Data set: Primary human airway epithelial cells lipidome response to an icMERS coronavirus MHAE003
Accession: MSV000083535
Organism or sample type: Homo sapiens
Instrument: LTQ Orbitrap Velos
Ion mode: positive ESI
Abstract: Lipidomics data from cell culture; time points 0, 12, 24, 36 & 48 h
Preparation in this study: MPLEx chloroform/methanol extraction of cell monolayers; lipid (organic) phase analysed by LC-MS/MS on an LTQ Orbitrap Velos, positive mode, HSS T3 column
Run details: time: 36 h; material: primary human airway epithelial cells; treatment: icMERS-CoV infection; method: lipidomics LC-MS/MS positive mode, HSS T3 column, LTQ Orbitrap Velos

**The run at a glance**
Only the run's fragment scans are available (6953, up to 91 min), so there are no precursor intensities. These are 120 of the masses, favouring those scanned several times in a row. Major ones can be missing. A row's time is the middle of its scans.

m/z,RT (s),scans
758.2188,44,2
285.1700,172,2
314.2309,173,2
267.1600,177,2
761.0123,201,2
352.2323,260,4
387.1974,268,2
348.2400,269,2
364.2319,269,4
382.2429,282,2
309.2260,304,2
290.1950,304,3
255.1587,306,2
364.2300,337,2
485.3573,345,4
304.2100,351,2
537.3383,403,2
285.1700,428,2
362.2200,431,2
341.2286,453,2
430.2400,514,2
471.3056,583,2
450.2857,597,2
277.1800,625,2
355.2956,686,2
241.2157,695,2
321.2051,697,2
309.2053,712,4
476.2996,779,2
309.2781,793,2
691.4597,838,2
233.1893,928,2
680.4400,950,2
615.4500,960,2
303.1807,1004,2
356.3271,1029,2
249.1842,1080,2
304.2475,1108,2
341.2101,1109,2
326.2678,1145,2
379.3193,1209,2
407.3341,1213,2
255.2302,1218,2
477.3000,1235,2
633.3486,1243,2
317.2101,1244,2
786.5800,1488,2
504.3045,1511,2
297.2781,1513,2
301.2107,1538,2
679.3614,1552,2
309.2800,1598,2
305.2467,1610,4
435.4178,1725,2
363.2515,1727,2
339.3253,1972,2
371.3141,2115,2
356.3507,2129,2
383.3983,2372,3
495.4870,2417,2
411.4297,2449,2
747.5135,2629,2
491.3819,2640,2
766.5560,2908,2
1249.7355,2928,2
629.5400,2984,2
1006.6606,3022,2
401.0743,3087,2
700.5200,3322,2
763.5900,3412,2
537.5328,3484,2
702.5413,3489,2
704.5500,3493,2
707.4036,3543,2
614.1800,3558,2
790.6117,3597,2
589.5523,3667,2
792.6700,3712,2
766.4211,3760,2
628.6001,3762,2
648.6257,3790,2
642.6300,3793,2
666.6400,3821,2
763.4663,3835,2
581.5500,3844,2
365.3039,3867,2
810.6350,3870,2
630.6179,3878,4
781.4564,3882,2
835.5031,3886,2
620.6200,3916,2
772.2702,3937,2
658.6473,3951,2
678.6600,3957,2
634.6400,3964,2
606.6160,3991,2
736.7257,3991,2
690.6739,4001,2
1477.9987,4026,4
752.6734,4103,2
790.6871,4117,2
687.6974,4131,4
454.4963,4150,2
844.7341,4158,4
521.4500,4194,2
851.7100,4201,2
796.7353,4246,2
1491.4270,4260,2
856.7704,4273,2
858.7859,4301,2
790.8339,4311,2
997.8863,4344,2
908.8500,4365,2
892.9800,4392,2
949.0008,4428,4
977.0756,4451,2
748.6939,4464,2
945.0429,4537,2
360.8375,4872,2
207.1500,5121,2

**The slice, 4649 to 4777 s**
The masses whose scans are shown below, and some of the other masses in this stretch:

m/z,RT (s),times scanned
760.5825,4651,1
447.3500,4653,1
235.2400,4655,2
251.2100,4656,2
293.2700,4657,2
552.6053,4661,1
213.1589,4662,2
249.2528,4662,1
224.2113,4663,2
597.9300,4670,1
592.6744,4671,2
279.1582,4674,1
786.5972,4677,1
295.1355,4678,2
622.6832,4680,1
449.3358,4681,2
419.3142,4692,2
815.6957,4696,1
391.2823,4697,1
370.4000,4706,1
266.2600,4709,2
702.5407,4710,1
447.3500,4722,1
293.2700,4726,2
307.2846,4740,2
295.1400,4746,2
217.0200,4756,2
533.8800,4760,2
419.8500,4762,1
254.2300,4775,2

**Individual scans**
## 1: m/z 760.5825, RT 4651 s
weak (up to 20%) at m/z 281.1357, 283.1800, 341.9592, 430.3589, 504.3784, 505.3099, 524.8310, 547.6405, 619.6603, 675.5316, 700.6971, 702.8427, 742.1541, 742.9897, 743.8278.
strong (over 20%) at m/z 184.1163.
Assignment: Ion formula C42H83NO8P+; adduct and structure open. This scan alone may not settle the call. Some main peaks are unassigned, so the spectrum may be mixed.

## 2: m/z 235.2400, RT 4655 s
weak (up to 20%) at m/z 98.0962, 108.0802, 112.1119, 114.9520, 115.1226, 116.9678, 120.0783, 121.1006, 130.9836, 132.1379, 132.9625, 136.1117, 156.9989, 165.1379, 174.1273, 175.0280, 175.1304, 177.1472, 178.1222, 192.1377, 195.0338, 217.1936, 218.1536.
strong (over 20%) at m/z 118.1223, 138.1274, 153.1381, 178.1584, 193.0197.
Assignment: The ion at 118.1223 would be the monomer if this is a proton-bound dimer.

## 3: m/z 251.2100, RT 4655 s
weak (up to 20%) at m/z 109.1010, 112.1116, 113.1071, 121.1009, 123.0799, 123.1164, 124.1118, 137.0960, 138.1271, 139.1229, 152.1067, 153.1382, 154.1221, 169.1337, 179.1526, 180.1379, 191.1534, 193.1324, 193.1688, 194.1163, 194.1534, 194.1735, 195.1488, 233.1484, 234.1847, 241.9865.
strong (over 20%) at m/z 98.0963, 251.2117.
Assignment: Formula candidates: C15H27N2O+, score 0.88. The first would be C15H26N2O as [M+H]+. Assuming C15H27N2O+: assigned ions: 234.1847 C15H24NO+, 195.1488 C11H19N2O+, 194.1534 C12H20NO+, 193.1688 C12H21N2+, 193.1324 C11H17N2O+, 191.1534 C12H19N2+, 180.1379 C11H18NO+, 169.1337 C9H17N2O+, 154.1221 C9H16NO+, 153.1382 C9H17N2+, 152.1067 C9H14NO+, 139.1229 C8H15N2+, 138.1271 C9H16N+, 137.0960 C9H13O+, 124.1118 C8H14N+, 123.1164 C9H15+, 123.0799 C8H11O+, 121.1009 C9H13+, 113.1071 C6H13N2+, 112.1116 C7H14N+, 109.1010 C8H13+, 98.0963 C6H12N+.

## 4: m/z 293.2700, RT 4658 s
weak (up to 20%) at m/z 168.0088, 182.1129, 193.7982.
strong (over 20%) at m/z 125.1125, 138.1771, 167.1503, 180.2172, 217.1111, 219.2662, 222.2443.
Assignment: Ion formula C17H33N4+; adduct and structure open. This scan alone may not settle the call. Some main peaks are unassigned, so the spectrum may be mixed.

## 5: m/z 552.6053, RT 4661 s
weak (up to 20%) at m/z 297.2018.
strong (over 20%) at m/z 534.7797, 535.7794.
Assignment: Tentative composition C37H78NO+.

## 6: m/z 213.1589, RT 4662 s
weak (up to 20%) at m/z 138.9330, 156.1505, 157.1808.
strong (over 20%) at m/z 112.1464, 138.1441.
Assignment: Likely formula C11H20N2O2 ([M+H]+, ion C11H21N2O2+). Some main peaks are unassigned, so the spectrum may be mixed.

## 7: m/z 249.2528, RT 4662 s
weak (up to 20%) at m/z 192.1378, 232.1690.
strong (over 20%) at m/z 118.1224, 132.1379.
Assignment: Fragments with one fitting formula: 132.1379 C7H18NO+, 118.1224 C6H16NO+.

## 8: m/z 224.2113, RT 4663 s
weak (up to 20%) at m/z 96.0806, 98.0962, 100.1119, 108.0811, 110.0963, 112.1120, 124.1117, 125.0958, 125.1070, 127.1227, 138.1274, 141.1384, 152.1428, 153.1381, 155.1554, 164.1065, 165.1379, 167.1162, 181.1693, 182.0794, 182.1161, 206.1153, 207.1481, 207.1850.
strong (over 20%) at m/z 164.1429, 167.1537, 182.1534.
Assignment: Likely formula C13H25N3 ([M+H]+, ion C13H26N3+).
Peaks: 98.0962 = C6H12N+; 100.1119 = C6H14N+; 110.0963 = C7H12N+; 112.1120 = C7H14N+; 124.1117 = C8H14N+; 125.1070 = C7H13N2+; 127.1227 = C7H15N2+; 138.1274 = C9H16N+; 141.1384 = C8H17N2+; 152.1428 = C10H18N+; 153.1381 = C9H17N2+; 164.1429 = C11H18N+; 165.1379 = C10H17N2+; 167.1537 = C10H19N2+; 181.1693 = C11H21N2+; 207.1850 = C13H23N2+
Ranked candidates for C13H25N3 [M+H]+: CC(C)C1N2CC3(C)CN1CC(C)(C2)C3N, p=0.11; none of these, p=0.89

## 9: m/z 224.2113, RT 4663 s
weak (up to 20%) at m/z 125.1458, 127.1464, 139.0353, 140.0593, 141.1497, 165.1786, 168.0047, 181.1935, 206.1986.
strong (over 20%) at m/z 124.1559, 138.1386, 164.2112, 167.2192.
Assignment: Ion formula C13H26N3+; adduct and structure open. This scan alone may not settle the call. Some main peaks are unassigned, so the spectrum may be mixed.

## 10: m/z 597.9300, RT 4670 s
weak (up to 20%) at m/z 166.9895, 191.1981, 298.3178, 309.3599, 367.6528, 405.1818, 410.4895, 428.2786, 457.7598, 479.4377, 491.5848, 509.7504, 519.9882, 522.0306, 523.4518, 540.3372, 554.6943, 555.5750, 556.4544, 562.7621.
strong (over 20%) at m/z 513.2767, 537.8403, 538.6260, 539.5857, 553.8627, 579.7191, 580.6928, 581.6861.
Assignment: Likely inorganic or metal-containing ion.

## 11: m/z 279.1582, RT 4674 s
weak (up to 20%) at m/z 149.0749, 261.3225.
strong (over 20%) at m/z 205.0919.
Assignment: Tentative composition C16H23O4+. This scan alone may not settle the call. Some main peaks are unassigned, so the spectrum may be mixed.

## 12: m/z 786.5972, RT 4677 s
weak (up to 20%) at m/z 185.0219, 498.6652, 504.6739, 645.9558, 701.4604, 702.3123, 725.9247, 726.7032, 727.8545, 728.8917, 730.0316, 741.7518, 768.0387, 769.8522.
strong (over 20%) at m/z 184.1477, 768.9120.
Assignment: Tentative composition C44H85NO8P+. Some main peaks are unassigned, so the spectrum may be mixed.

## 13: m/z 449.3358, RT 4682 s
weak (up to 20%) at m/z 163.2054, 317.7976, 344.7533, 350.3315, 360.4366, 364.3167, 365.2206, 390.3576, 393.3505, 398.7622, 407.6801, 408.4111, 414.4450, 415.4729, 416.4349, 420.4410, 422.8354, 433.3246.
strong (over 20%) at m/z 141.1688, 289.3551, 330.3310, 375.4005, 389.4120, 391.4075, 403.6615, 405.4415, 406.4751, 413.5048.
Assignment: Tentative composition C26H45N2O4+. This scan alone may not settle the call. Some main peaks are unassigned, so the spectrum may be mixed.

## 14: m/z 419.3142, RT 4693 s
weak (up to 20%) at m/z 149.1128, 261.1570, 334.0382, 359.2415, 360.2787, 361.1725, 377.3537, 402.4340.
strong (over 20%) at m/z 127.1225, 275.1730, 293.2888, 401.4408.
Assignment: Tentative composition C26H43O4+. This scan alone may not settle the call. Some main peaks are unassigned, so the spectrum may be mixed.

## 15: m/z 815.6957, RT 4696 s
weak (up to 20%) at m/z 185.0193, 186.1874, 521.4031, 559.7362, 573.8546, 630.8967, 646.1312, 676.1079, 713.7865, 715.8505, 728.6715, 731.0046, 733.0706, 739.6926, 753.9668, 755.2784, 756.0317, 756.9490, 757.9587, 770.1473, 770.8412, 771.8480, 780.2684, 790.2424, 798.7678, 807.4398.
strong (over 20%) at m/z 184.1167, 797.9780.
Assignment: Tentative composition C47H96N2O6P+.

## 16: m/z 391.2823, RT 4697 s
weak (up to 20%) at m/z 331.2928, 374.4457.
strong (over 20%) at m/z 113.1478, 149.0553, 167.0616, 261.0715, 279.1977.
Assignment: Tentative composition C24H39O4+. This scan alone may not settle the call. Some main peaks are unassigned, so the spectrum may be mixed.

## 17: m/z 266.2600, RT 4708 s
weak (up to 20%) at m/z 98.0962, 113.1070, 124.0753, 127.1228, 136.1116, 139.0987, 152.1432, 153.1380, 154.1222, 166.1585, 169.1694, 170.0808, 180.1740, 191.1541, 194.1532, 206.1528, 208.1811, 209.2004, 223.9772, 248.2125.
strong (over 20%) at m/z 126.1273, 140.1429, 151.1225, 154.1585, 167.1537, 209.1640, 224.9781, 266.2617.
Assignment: Fragments with one fitting formula: 169.1694 C10H21N2+, 167.1537 C10H19N2+, 166.1585 C11H20N+, 154.1585 C10H20N+, 153.1380 C9H17N2+, 152.1432 C10H18N+, 151.1225 C9H15N2+, 140.1429 C9H18N+, 136.1116 C9H14N+, 127.1228 C7H15N2+, 126.1273 C8H16N+, 113.1070 C6H13N2+, 98.0962 C6H12N+.

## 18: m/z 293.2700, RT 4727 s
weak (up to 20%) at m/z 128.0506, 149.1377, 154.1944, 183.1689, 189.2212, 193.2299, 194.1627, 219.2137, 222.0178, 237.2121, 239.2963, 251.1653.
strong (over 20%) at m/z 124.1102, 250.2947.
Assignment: Ion formula C17H33N4+; adduct and structure open. This scan alone may not settle the call. Some main peaks are unassigned, so the spectrum may be mixed.

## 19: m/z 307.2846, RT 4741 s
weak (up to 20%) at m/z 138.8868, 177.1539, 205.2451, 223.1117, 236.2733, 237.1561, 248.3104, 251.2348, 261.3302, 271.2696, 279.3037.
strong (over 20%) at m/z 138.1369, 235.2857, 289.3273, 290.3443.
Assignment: Ion formula C18H35N4+; adduct and structure open. This scan alone may not settle the call.

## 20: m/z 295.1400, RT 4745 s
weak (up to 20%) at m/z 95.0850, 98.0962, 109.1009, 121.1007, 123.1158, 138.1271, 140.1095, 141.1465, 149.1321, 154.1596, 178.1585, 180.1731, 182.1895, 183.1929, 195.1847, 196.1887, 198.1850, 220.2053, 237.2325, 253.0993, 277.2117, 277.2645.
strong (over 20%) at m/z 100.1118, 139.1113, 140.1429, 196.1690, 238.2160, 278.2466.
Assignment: Fragments with one fitting formula: 140.1429 C9H18N+, 139.1113 C9H15O+, 138.1271 C9H16N+, 100.1118 C6H14N+, 98.0962 C6H12N+.

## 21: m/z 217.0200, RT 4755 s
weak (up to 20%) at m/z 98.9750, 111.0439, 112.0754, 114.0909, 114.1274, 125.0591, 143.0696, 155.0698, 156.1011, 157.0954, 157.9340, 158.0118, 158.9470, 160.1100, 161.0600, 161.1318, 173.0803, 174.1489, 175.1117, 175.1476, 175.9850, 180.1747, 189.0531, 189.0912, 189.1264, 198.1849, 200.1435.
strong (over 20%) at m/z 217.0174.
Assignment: Not annotated.

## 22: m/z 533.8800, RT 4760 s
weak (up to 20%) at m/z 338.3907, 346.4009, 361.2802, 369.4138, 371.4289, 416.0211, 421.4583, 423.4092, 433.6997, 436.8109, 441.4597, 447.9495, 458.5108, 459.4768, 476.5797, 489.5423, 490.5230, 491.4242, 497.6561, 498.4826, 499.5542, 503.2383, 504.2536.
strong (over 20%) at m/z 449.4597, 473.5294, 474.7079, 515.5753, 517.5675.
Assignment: Likely inorganic or metal-containing ion. This scan alone may not settle the call.

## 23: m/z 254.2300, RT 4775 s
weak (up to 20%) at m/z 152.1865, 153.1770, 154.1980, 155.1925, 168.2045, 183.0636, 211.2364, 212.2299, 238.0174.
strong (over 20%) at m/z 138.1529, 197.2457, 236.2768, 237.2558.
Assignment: Tentative composition C15H29N2O+. What was isolated is the M+1 isotope of that ion.

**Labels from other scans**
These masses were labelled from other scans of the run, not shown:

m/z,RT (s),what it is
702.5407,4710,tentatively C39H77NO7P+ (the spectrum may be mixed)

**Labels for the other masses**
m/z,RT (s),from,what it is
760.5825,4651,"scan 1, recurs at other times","probably C42H83NO8P+ (the spectrum may be mixed) (perhaps background, or a peak's tail)"
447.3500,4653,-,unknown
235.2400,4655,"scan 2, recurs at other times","unknown (perhaps background, or a peak's tail)"
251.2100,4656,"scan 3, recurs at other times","unknown (perhaps background, or a peak's tail)"
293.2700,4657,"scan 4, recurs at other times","probably C17H33N4+ (the spectrum may be mixed) (perhaps background, or a peak's tail)"
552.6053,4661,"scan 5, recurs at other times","tentatively C37H78NO+ (perhaps background, or a peak's tail)"
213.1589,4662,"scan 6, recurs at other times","probably C11H20N2O2 [M+H]+ (the spectrum may be mixed) (perhaps background, or a peak's tail)"
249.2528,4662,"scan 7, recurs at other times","unknown (perhaps background, or a peak's tail)"
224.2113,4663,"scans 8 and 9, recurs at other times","probably C13H25N3 [M+H]+ (perhaps background, or a peak's tail)"
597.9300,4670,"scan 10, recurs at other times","probably an inorganic or metal-containing ion (perhaps background, or a peak's tail)"
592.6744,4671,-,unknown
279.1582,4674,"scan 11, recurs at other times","tentatively C16H23O4+ (the spectrum may be mixed) (perhaps background, or a peak's tail)"
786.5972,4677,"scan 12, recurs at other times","tentatively C44H85NO8P+ (the spectrum may be mixed) (perhaps background, or a peak's tail)"
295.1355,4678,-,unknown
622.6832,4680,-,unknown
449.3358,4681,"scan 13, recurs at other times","tentatively C26H45N2O4+ (the spectrum may be mixed) (perhaps background, or a peak's tail)"
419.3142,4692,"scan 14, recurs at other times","tentatively C26H43O4+ (the spectrum may be mixed) (perhaps background, or a peak's tail)"
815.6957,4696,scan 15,tentatively C47H96N2O6P+
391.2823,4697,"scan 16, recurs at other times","tentatively C24H39O4+ (the spectrum may be mixed) (perhaps background, or a peak's tail)"
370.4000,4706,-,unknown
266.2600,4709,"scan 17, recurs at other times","unknown (perhaps background, or a peak's tail)"
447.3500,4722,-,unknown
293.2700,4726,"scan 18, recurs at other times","probably C17H33N4+ (the spectrum may be mixed) (perhaps background, or a peak's tail)"
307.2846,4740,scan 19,probably C18H35N4+
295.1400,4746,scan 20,unknown
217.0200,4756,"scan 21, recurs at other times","unknown (perhaps background, or a peak's tail)"
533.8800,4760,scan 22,probably an inorganic or metal-containing ion
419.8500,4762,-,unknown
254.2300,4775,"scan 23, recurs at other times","perhaps an isotope peak of C15H29N2O+ (perhaps background, or a peak's tail)"